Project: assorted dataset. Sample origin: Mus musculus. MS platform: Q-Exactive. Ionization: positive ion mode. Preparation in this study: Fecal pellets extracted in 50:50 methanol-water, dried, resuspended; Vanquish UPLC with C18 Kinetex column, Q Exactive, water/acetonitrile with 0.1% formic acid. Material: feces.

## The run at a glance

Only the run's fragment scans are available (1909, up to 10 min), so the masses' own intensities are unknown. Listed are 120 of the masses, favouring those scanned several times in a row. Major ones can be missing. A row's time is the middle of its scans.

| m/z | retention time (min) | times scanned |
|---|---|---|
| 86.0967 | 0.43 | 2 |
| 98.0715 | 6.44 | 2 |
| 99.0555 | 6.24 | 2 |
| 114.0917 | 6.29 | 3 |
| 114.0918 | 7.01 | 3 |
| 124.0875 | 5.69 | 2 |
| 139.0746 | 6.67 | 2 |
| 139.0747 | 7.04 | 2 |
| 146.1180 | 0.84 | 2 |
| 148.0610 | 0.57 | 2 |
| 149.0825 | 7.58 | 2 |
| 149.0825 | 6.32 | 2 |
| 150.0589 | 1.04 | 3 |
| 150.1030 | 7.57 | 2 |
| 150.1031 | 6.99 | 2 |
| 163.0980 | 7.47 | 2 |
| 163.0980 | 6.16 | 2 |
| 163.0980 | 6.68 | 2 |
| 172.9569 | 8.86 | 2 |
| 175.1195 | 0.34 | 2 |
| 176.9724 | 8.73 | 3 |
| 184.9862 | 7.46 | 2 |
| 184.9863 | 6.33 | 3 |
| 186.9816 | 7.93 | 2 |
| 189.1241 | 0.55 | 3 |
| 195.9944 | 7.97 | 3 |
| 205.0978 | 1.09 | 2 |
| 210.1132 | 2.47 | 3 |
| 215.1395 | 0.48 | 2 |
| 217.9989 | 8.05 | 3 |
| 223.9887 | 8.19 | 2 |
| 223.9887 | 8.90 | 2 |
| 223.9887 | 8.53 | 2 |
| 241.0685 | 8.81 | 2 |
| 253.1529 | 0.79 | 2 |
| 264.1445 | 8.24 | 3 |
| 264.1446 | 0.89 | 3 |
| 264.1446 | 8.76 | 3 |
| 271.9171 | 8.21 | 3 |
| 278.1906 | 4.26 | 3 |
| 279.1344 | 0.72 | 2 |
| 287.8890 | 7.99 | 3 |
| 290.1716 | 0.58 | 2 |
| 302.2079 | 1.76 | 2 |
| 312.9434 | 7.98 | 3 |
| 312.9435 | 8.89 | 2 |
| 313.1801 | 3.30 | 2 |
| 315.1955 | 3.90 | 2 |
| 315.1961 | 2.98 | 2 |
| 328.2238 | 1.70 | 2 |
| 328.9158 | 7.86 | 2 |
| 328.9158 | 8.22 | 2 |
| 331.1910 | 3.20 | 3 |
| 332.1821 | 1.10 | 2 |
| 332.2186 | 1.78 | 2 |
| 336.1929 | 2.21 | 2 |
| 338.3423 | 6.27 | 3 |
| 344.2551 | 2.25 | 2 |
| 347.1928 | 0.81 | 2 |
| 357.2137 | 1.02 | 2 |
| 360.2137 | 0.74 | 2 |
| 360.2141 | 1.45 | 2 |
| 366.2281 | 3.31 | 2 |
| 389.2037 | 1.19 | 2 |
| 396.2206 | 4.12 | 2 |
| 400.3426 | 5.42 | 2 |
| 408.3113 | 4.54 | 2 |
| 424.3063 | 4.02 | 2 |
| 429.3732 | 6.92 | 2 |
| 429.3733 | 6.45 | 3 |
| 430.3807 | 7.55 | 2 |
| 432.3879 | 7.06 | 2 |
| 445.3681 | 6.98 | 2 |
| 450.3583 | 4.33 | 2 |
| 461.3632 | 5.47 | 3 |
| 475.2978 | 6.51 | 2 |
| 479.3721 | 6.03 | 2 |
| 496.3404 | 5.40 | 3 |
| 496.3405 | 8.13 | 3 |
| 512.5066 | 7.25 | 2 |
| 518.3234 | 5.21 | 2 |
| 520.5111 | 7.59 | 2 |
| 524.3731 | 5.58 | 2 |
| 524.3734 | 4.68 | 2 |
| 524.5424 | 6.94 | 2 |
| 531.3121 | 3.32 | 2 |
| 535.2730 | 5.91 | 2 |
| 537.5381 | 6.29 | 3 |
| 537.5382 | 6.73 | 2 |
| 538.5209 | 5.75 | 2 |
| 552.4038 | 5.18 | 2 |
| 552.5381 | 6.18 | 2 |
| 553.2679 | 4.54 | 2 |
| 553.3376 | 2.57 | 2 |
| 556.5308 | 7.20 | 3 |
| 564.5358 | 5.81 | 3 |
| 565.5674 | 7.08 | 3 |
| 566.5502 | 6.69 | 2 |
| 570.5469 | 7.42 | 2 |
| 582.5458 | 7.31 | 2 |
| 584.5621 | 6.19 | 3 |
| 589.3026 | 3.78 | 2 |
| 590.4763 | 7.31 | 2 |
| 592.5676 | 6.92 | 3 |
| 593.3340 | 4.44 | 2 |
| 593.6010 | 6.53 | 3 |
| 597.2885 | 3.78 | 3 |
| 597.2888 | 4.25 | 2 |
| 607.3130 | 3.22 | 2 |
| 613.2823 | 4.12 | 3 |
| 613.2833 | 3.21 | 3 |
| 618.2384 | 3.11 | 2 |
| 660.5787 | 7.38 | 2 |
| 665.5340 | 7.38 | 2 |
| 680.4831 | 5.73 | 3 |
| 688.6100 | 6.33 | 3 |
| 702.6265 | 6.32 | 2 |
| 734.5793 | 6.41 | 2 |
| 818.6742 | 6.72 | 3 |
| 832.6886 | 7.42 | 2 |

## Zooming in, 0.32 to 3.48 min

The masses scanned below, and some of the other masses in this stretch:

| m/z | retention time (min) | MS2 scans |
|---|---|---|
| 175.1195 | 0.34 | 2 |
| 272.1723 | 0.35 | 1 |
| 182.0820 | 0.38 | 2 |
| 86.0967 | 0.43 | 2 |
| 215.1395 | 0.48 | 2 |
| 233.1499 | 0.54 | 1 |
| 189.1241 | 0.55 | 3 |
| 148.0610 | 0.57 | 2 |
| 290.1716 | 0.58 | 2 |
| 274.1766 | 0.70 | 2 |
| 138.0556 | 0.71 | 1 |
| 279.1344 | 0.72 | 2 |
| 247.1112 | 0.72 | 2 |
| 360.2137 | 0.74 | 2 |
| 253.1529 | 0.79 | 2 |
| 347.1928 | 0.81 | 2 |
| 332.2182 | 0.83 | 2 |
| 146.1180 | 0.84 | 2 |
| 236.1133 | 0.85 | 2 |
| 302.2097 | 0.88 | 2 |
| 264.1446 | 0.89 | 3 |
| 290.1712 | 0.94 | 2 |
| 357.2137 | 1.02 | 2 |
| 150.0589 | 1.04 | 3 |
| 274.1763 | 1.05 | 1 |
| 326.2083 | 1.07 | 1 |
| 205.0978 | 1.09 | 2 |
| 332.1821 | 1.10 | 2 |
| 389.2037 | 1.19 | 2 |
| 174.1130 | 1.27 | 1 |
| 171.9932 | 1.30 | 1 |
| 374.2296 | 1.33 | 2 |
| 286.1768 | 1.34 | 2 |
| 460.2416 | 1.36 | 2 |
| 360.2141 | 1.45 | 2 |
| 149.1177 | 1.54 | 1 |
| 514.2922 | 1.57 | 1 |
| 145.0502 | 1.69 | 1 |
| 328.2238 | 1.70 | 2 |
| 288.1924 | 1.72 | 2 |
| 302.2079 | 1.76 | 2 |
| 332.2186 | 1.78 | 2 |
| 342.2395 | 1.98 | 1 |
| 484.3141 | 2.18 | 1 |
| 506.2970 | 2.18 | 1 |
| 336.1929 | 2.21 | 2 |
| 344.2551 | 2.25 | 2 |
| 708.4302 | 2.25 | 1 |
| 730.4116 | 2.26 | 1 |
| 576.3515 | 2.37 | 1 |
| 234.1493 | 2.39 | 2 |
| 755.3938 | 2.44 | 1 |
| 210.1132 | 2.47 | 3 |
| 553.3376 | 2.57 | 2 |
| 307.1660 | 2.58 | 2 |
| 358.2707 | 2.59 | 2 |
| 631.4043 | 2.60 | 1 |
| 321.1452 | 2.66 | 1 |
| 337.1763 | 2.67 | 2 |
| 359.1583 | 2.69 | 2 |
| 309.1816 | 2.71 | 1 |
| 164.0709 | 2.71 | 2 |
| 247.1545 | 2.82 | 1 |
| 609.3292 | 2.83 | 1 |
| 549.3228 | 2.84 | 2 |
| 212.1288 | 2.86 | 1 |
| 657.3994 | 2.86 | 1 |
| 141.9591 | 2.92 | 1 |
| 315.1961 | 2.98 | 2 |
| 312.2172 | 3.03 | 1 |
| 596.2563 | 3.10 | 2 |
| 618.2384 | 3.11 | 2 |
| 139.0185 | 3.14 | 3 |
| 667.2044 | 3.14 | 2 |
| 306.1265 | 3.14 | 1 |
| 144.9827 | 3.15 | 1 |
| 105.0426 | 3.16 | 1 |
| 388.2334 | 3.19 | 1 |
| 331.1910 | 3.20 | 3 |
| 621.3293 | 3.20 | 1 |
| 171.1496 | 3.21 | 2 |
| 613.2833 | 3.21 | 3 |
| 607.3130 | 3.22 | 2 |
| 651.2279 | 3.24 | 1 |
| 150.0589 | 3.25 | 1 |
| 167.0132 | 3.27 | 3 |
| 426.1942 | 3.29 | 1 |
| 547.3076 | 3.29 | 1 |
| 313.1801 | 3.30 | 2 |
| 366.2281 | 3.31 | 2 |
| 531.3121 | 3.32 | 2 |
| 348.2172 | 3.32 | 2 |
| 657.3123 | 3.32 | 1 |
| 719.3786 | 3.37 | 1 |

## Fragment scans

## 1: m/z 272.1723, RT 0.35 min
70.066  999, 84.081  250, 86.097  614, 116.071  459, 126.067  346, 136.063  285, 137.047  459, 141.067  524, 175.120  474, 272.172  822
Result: Tentatively Prolylarginine, N=C(N)NCCCC(NC(=O)C1CCCN1)C(=O)O or a related isomer (C11H21N5O3, [M+H]+). (p = 0.56). Class: Carboxylic acids and derivatives.
Annotated peaks:
70.066 C4H8N+
84.081 C5H10N+
86.097 C5H12N+
116.071 C5H10NO2+
126.067 C5H8N3O+
136.063 C5H6N5+
137.047 C5H5N4O+
141.067 C6H9N2O2+
175.120 C6H15N4O2+ (loss of C5H7NO)
272.172 precursor
Structure candidates for C11H21N5O3 [M+H]+, most likely first:
Prolylarginine, N=C(N)NCCCC(NC(=O)C1CCCN1)C(=O)O (30%)
NC(N)=NCCCC(N)C(=O)N1CCCC1C(=O)O (13%)
not listed (57%)

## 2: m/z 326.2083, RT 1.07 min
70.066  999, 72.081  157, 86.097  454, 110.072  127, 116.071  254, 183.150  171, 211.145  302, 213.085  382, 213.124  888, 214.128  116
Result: Tentatively Ile-Pro-Pro, CCC(C)C(N)C(=O)N1CCCC1C(=O)N1CCCC1C(=O)O or a related isomer (C16H27N3O4, [M+H]+). (p = 0.54). Class: Polypeptides.
Annotated peaks:
70.066 C4H8N+
72.081 C4H10N+
86.097 C5H12N+
110.072 C5H8N3+
116.071 C5H10NO2+
183.150 C10H19N2O+
211.145 C11H19N2O2+
213.124 C10H17N2O3+

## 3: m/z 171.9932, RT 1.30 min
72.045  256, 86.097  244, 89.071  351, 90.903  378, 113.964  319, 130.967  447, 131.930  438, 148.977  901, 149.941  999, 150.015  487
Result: Likely inorganic or metal-containing ion. (p = 0.80)

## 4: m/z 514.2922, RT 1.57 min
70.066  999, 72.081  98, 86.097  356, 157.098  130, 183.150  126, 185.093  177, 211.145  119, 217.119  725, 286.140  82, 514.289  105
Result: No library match. Ranked ion formulas (unconfirmed): C28H40N3O6+ 0.47. Low-mass fragments fit 157.098 C7H13N2O2+, 86.097 C5H12N+, 72.081 C4H10N+, 70.066 C4H8N+.

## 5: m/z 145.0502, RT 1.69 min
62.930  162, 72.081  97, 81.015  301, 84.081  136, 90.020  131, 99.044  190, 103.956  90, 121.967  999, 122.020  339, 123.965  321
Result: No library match. No formula scored well. Precursor loses CH2O2 to 99.044. Low-mass fragments fit 99.044 C5H7O2+.

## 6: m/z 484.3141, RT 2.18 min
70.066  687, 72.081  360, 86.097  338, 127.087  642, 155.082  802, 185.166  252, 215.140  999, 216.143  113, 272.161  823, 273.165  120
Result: Ion C23H42N5O6+, likely [M+H]+ of C23H41N5O6; structure open. (p = 1.00). Class: Polypeptides.
Annotated peaks:
70.066 C4H8N+
72.081 C4H10N+
86.097 C5H12N+
127.087 C6H11N2O+
155.082 C7H11N2O2+
185.166 C10H21N2O+
215.140 C10H19N2O3+
272.161 C12H22N3O4+
Structure candidates for C23H41N5O6 [M+H]+, most likely first:
CC(C)CC(NC(=O)C(N)C(C)C)C(=O)NCC(=O)N1CCCC1C(=O)NC(C(=O)O)C(C)C (47%)
CCC(C)C(NC(=O)C(N)C(C)C)C(=O)NCC(=O)N1CCCC1C(=O)NC(C(=O)O)C(C)C (in silico) (4%)
CCC(C)C(N)C(=O)NC(C(=O)NCC(=O)N1CCCC1C(=O)NC(C(=O)O)C(C)C)C(C)C (in silico) (4%)
not listed (45%)

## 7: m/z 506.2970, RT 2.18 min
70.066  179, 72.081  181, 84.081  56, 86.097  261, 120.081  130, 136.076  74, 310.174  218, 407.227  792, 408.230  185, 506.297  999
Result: Appears at about the same time as scan 6, and together they fit one molecule, C23H41N5O6, as [M+H]+ there and [M+Na]+ here. Tentatively CC(C)CC(NC(=O)C(N)C(C)C)C(=O)NCC(=O)N1CCCC1C(=O)NC(C(=O)O)C(C)C or a related isomer (C23H41N5O6, [M+Na]+). (p = 0.50). Class: Polypeptides. Another ion of the same compound would help confirm this.
Annotated peaks:
70.066 C4H8N+
72.081 C4H10N+
84.081 C5H10N+
86.097 C5H12N+
120.081 C8H10N+
136.076 C8H10NO+
310.174 C13H25N3NaO4+
407.227 C18H32N4NaO5+ (loss of C5H9NO)
506.297 precursor

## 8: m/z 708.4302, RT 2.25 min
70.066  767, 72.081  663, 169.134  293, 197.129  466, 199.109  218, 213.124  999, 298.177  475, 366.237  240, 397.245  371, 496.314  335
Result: Tentatively CC(C)C(NC(=O)C(NC(=O)C1CCCN1C(=O)C(N)C(C)O)C(C)C)C(=O)NC(C(=O)N1CCCC1C(=O)N1CCCC1C(=O)O)C(C)C or a related isomer (C34H57N7O9, [M+H]+). (p = 0.53).
Annotated peaks:
70.066 C4H8N+
72.081 C4H10N+
169.134 C9H17N2O+
197.129 C10H17N2O2+
199.109 C9H15N2O3+
213.124 C10H17N2O3+
298.177 C14H24N3O4+
496.314 C24H42N5O6+

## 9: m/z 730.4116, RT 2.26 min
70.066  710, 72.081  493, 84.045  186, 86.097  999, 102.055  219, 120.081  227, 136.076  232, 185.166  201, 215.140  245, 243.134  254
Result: Comes out with scan 8, and together they fit one molecule, C34H57N7O9, as [M+H]+ there and [M+Na]+ here. So this ion is probably C34H57N7NaO9+.
Annotated peaks:
70.066 C4H8N+
72.081 C4H10N+
84.045 C4H6NO+
86.097 C5H12N+
102.055 C4H8NO2+
120.081 C8H10N+
136.076 C8H10NO+
185.166 C10H21N2O+
215.140 C10H19N2O3+

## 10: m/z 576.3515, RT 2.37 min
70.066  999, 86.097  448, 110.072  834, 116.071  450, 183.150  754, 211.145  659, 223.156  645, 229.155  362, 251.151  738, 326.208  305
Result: Ion C28H46N7O6+, likely [M+H]+ of C28H45N7O6; structure open. (p = 0.97). Class: Polypeptides.
Annotated peaks:
70.066 C4H8N+
86.097 C5H12N+
110.072 C5H8N3+
116.071 C5H10NO2+
183.150 C10H19N2O+
211.145 C11H19N2O2+
223.156 C11H19N4O+
229.155 C11H21N2O3+
251.151 C12H19N4O2+
326.208 C16H28N3O4+

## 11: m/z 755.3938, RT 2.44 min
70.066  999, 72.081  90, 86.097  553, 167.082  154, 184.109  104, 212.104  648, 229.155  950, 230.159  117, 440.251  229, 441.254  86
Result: Ion C33H55N8O12+, likely [M+H]+ of C33H54N8O12; structure open. (p = 0.86).
Annotated peaks:
70.066 C4H8N+
72.081 C4H10N+
86.097 C5H12N+
167.082 C8H11N2O2+
184.109 C8H14N3O2+
212.104 C9H14N3O3+
229.155 C11H21N2O3+

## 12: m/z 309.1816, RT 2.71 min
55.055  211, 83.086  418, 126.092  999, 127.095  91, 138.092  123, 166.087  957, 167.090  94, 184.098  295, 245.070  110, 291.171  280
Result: Formula C16H24N2O4 ([M+H]+), rings plus double bonds: 6. No structure assigned.
Annotated peaks:
55.055 C4H7+
83.086 C6H11+
126.092 C7H12NO+
138.092 C8H12NO+
166.087 C9H12NO2+
184.098 C9H14NO3+
291.171 C16H23N2O3+ (loss of H2O)

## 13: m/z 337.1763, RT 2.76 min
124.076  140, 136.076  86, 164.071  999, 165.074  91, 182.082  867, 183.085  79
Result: The ion is C17H25N2O5+. Another ion of the same compound would help confirm this. (p = 0.90).
Annotated peaks:
124.076 C7H10NO+
136.076 C8H10NO+
164.071 C9H10NO2+
182.082 C9H12NO3+

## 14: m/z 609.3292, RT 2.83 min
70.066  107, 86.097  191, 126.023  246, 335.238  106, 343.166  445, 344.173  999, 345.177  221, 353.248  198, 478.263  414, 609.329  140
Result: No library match. No formula scored well. Low-mass fragments fit 86.097 C5H12N+, 70.066 C4H8N+.

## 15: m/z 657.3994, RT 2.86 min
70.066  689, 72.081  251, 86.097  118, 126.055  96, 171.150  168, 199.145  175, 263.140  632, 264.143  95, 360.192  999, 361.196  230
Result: Tentatively CC(C)C(N)C(=O)NC(C(=O)NC(C(=O)N1CCCC1C(=O)N1CCCC1C(=O)NC(Cc1ccccc1)C(=O)O)C(C)C)C(C)C or a related isomer (C34H52N6O7, [M+H]+). (p = 0.67).
Annotated peaks:
70.066 C4H8N+
72.081 C4H10N+
86.097 C5H12N+
126.055 C6H8NO2+
171.150 C9H19N2O+
199.145 C10H19N2O2+
263.140 C14H19N2O3+
360.192 C19H26N3O4+

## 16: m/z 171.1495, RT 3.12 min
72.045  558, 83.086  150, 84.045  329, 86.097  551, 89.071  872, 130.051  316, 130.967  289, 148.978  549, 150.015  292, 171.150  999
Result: Ion C9H19N2O+, likely [M+H]+ of C9H18N2O; structure open. (p = 0.92).
Annotated peaks:
72.045 C3H6NO+ (loss of C6H13N)
83.086 C6H11+ (loss of C3H8N2O)
84.045 C4H6NO+ (loss of C5H13N)
86.097 C5H12N+ (loss of C4H7NO)
89.071 C3H9N2O+ (loss of C6H10)
171.150 precursor

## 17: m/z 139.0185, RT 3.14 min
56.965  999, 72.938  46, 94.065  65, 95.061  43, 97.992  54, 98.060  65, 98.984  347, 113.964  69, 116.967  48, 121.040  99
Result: Likely inorganic or metal-containing ion. This scan alone may not settle the call. (p = 0.77)

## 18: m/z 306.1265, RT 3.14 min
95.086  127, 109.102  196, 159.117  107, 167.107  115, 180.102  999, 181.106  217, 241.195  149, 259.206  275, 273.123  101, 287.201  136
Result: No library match. No formula scored well. Low-mass fragments fit 159.117 C12H15+, 109.102 C8H13+, 95.086 C7H11+.

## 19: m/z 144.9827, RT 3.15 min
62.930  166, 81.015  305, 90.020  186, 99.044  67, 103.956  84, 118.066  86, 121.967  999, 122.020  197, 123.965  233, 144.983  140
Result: Likely inorganic or metal-containing ion. This scan alone may not settle the call. (p = 0.77)

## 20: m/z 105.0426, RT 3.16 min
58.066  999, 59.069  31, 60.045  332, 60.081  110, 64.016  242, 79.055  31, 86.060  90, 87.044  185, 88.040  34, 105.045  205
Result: The ion is C4H6N2Na+. Another ion of the same compound would help confirm this. Some main peaks are unassigned, so the spectrum may be mixed.

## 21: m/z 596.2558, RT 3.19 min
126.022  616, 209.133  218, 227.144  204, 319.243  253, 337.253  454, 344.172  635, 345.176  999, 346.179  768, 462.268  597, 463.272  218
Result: Tentatively 3-Sulfocholyltaurine, CC(CCC(=O)NCCS(=O)(=O)O)C1CCC2C3C(O)CC4CC(OS(=O)(=O)O)CCC4(C)C3CC(O)C12C or a related isomer (C26H45NO10S2, [M+H]+). (p = 0.51). Class: Steroids and steroid derivatives.
Annotated peaks:
126.022 C2H8NO3S+
209.133 C16H17+
227.144 C16H19O+
319.243 C24H31+
337.253 C24H33O+
345.176 C13H29O10+
Structure candidates for C26H45NO10S2 [M+H]+, most likely first:
3-Sulfocholyltaurine, CC(CCC(=O)NCCS(=O)(=O)O)C1CCC2C3C(O)CC4CC(OS(=O)(=O)O)CCC4(C)C3CC(O)C12C (14%)
CC(CCC(=O)NCCS(=O)(=O)O)C1CCC2C3C(OS(=O)(=O)O)CC4CC(O)CCC4(C)C3CC(O)C12C (6%)
CC(CCC(=O)NCCS(=O)(=O)O)C1CCC2C3C(OS(=O)(=O)O)C(O)C4CC(O)CCC4(C)C3CCC12C (3%)
not listed (77%)

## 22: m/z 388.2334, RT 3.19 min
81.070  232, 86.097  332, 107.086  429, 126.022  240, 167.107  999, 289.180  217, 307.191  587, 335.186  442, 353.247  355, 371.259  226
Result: Ion formula probably C19H34NO7+. (p = 0.78).
Annotated peaks:
81.070 C6H9+
107.086 C8H11+
167.107 C10H15O2+
289.180 C18H25O3+
307.191 C18H27O4+
335.186 C19H27O5+ (loss of 2 H2O + NH3)

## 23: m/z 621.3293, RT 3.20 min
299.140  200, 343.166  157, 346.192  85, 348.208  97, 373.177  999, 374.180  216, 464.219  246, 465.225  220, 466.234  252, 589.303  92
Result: Ion formula probably C34H45N4O7+. (p = 0.74).
Annotated peaks:
299.140 C17H19N2O3+
343.166 C19H23N2O4+
346.192 C22H24N3O+
348.208 C22H26N3O+
373.177 C20H25N2O5+
464.219 C26H30N3O5+
465.225 C26H31N3O5+•
466.234 C26H32N3O5+
589.303 C33H41N4O6+ (loss of CH4O)

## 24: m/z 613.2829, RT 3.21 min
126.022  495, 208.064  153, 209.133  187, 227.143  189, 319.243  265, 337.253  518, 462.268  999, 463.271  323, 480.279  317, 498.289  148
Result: The ion is C26H49N2O10S2+.

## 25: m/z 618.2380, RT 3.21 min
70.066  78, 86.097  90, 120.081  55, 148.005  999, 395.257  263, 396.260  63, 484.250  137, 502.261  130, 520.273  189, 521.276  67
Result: Elutes with scan 21, and the two masses fit one molecule, C26H45NO10S2, as [M+H]+ there and [M+Na]+ here. That would make the ion C26H45NNaO10S2+.
Annotated peaks:
70.066 C4H8N+
86.097 C5H12N+
120.081 C8H10N+
148.005 C2H7NNaO3S+
484.250 C25H40O7S+•
502.261 C25H42O8S+•
520.273 C26H43NNaO6S+ (loss of H2O4S)
Structure candidates for C26H45NO10S2 [M+Na]+, most likely first:
3-Sulfocholyltaurine, CC(CCC(=O)NCCS(=O)(=O)O)C1CCC2C3C(O)CC4CC(OS(=O)(=O)O)CCC4(C)C3CC(O)C12C (11%)
CC(CCC(=O)NCCS(=O)(=O)O)C1CCC2C3C(OS(=O)(=O)O)CC4CC(O)CCC4(C)C3CC(O)C12C (7%)
CC(CCC(=O)NCCS(=O)(=O)O)C1CCC2C3C(OS(=O)(=O)O)C(O)C4CC(O)CCC4(C)C3CCC12C (6%)
not listed (76%)

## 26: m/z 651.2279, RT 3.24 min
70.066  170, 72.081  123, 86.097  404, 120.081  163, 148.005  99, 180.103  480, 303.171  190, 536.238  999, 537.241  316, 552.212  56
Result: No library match. No formula scored well. Low-mass fragments fit 120.081 C8H10N+, 86.097 C5H12N+, 72.081 C4H10N+, 70.066 C4H8N+.

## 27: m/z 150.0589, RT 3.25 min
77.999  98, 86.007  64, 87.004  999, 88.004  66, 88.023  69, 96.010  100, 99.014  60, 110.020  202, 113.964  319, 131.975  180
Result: The ion is C5H12NO2S+. Some main peaks are unassigned, so the spectrum may be mixed.

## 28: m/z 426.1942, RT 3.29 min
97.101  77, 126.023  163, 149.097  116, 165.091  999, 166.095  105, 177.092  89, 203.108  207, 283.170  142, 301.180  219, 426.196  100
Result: Ion C21H32NO6S+, likely [M+H]+ of C21H31NO6S; structure open. (p = 0.82).
Annotated peaks:
97.101 C7H13+
126.023 C2H8NO3S+
149.097 C10H13O+
165.091 C10H13O2+
177.092 C11H13O2+
203.108 C13H15O2+
283.170 C19H23O2+
301.180 C19H25O3+
426.196 precursor

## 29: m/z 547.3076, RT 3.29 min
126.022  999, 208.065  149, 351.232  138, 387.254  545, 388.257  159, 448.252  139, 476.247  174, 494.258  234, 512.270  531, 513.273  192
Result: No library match. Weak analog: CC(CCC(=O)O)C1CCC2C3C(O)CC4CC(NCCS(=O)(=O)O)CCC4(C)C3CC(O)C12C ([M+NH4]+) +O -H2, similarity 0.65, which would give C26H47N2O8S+. No formula scored well. Precursor loses H2O + NH3 to 512.270.

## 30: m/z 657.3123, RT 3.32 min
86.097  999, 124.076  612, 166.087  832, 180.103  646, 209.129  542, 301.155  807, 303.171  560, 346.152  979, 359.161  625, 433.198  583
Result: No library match. No formula scored well. Low-mass fragments fit 124.076 C7H10NO+, 86.097 C5H12N+.

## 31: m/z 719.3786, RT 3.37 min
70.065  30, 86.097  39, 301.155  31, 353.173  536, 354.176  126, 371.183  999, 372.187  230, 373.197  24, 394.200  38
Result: Ion formula probably C40H56NaO10+. (p = 0.88). Class: Prenol lipids.
Annotated peaks:
353.173 C20H26NaO4+
371.183 C20H28NaO5+

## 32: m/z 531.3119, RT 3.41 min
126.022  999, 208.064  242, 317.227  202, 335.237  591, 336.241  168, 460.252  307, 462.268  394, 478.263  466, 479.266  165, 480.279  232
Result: Ion formula probably C26H47N2O7S+. The call may need more than this one scan. (p = 0.67).
Annotated peaks:
126.022 C2H8NO3S+
208.064 C7H14NO4S+
460.252 C26H38NO4S+
478.263 C26H40NO5S+ (loss of 2 H2O + NH3)
Structure candidates for C26H43NO7S [M+NH4]+, most likely first:
CC(CCC(=O)NCCS(=O)(=O)O)C1CCC2C3C(=O)C(O)C4CC(O)CCC4(C)C3CCC12C (in silico) (9%)
7-oxo-taurodeoxycholate, CC(CCC(=O)NCCS(=O)(=O)O)C1CCC2C3C(=O)CC4CC(O)CCC4(C)C3CC(O)C12C (9%)
not listed (82%)

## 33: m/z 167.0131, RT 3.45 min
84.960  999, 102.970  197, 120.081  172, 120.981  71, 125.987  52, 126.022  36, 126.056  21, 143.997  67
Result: Probably not a sample metabolite as such: calcium adduct ion, CaC5H7N2O2+. (p = 0.86)

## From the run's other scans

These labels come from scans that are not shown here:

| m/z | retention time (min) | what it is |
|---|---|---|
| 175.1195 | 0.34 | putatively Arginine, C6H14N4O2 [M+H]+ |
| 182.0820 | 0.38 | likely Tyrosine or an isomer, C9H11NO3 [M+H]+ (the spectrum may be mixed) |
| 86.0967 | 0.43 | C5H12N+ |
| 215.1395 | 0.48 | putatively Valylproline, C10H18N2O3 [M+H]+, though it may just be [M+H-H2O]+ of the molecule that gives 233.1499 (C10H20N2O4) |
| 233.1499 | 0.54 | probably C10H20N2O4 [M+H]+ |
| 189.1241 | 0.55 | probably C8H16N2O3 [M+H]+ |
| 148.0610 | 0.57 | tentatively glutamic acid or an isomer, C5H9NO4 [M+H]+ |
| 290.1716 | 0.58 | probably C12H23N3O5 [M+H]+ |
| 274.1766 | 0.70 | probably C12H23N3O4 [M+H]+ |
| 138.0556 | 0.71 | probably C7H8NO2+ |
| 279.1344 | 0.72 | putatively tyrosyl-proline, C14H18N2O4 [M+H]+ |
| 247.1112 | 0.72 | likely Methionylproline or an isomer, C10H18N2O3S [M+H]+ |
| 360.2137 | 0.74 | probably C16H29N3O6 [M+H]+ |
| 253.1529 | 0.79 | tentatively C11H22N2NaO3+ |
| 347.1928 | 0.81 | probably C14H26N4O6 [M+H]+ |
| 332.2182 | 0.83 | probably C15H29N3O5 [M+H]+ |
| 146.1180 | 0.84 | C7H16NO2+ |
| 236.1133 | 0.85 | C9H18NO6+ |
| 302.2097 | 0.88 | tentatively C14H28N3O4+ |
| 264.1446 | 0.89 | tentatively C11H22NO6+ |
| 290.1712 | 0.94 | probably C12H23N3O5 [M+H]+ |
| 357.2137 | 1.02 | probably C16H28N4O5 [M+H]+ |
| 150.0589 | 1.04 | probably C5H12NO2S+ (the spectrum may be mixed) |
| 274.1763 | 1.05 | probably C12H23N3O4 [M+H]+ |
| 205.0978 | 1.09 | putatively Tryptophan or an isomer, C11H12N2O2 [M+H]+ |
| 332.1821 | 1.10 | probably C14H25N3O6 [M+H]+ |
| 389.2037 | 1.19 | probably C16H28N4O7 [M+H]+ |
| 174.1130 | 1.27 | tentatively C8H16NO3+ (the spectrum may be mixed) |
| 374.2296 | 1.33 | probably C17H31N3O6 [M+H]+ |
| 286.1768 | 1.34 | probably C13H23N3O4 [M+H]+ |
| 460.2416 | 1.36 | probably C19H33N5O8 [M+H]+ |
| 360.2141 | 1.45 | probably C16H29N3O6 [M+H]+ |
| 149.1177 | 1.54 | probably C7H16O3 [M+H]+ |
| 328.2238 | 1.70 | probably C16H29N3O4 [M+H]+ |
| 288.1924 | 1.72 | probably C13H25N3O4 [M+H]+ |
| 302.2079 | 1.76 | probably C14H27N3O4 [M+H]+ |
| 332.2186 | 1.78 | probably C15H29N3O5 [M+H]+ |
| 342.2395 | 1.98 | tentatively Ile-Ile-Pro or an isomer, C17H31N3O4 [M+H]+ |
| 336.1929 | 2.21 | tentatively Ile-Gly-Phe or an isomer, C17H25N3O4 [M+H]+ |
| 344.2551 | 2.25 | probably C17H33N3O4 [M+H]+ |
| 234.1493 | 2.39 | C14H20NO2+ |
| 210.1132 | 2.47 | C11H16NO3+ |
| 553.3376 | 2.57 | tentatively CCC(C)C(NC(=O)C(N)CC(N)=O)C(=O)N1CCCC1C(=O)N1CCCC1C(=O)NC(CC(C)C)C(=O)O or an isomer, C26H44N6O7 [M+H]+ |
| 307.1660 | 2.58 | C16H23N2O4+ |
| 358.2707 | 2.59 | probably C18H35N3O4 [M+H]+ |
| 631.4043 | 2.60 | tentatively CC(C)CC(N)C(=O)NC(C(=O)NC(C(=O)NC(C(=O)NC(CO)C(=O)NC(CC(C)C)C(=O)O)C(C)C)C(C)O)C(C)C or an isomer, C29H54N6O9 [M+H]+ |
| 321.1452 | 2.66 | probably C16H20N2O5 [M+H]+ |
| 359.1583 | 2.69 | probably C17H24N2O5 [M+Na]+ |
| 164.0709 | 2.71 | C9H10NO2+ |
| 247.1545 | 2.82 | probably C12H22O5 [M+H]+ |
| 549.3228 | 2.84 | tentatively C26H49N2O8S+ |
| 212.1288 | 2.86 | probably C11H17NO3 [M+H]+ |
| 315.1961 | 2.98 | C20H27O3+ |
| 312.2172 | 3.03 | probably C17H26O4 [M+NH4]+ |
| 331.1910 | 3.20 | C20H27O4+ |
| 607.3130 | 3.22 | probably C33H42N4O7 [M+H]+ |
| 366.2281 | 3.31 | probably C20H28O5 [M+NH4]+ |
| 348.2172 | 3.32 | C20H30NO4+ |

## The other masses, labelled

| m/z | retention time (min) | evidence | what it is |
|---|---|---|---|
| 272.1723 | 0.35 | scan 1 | tentatively Prolylarginine or an isomer, C11H21N5O3 [M+H]+ |
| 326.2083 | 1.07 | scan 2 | tentatively Ile-Pro-Pro or an isomer, C16H27N3O4 [M+H]+ |
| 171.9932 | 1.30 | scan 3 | probably an inorganic or metal-containing ion |
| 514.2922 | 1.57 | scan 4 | not assigned |
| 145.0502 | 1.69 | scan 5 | not assigned |
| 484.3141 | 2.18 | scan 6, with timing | probably [M+H]+ of the molecule that gives 506.2970 (C23H41N5O6) |
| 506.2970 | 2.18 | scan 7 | tentatively CC(C)CC(NC(=O)C(N)C(C)C)C(=O)NCC(=O)N1CCCC1C(=O)NC(C(=O)O)C(C)C or an isomer, C23H41N5O6 [M+Na]+ |
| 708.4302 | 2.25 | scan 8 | tentatively CC(C)C(NC(=O)C(NC(=O)C1CCCN1C(=O)C(N)C(C)O)C(C)C)C(=O)NC(C(=O)N1CCCC1C(=O)N1CCCC1C(=O)O)C(C)C or an isomer, C34H57N7O9 [M+H]+ |
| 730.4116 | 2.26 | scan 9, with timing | probably [M+Na]+ of the molecule that gives 708.4302 (C34H57N7O9) |
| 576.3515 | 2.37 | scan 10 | probably C28H45N7O6 [M+H]+ |
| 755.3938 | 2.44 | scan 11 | probably C33H54N8O12 [M+H]+ |
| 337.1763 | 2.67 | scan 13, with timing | probably [M+H]+ of the molecule that gives 359.1583 (C17H24N2O5) |
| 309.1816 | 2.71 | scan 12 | probably C16H24N2O4 [M+H]+ |
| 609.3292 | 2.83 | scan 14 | not assigned |
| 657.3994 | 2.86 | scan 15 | tentatively CC(C)C(N)C(=O)NC(C(=O)NC(C(=O)N1CCCC1C(=O)N1CCCC1C(=O)NC(Cc1ccccc1)C(=O)O)C(C)C)C(C)C or an isomer, C34H52N6O7 [M+H]+ |
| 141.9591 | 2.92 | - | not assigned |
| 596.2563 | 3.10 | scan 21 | tentatively 3-Sulfocholyltaurine or an isomer, C26H45NO10S2 [M+H]+ |
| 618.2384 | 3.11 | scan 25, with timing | probably [M+Na]+ of the molecule that gives 596.2563 (tentatively 3-Sulfocholyltaurine or an isomer) |
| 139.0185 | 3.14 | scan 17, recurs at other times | probably an inorganic or metal-containing ion (perhaps background, or a peak's tail) |
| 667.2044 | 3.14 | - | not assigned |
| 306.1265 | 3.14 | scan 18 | not assigned |
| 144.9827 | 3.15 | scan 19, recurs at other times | probably an inorganic or metal-containing ion (perhaps background, or a peak's tail) |
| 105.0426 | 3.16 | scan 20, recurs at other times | probably C4H6N2Na+ (the spectrum may be mixed) (perhaps background, or a peak's tail) |
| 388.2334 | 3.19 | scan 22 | tentatively C19H34NO7+ |
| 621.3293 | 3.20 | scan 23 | tentatively C34H45N4O7+ |
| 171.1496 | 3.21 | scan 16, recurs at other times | probably C9H18N2O [M+H]+ (perhaps background, or a peak's tail) |
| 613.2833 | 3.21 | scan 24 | probably C26H49N2O10S2+ |
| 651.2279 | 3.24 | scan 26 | not assigned |
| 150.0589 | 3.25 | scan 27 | probably C5H12NO2S+ (the spectrum may be mixed) |
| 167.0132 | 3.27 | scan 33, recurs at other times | probably a calcium adduct ion (perhaps background, or a peak's tail) |
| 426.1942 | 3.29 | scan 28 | probably C21H31NO6S [M+H]+ |
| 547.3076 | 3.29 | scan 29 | not assigned |
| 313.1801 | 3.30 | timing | probably [M+H-2H2O]+ of the molecule that gives 366.2281 (C20H28O5) |
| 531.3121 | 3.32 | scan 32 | tentatively C26H47N2O7S+ |
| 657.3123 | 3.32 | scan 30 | not assigned |
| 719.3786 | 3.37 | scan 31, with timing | probably [2M+Na]+ of the molecule that gives 366.2281 (C20H28O5) |

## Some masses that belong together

- At 2.18 min, 2 masses probably come from one molecule, tentatively CC(C)CC(NC(=O)C(N)C(C)C)C(=O)NCC(=O)N1CCCC1C(=O)NC(C(=O)O)C(C)C or an isomer (C23H41N5O6): 506.2970 [M+Na]+ and 484.3141 [M+H]+.
- At 2.25 min, 2 masses probably come from one molecule, tentatively CC(C)C(NC(=O)C(NC(=O)C1CCCN1C(=O)C(N)C(C)O)C(C)C)C(=O)NC(C(=O)N1CCCC1C(=O)N1CCCC1C(=O)O)C(C)C or an isomer (C34H57N7O9): 708.4302 [M+H]+ and 730.4116 [M+Na]+.
- At 2.69 min, 2 masses probably come from one molecule, C17H24N2O5: 359.1583 [M+Na]+ and 337.1763 [M+H]+.
- At 3.10 min, 2 masses probably come from one molecule, tentatively 3-Sulfocholyltaurine or an isomer (C26H45NO10S2): 596.2563 [M+H]+ and 618.2384 [M+Na]+.
- At 3.31 min, 3 masses probably come from one molecule, C20H28O5: 366.2281 [M+NH4]+, 313.1801 [M+H-2H2O]+ and 719.3786 [2M+Na]+.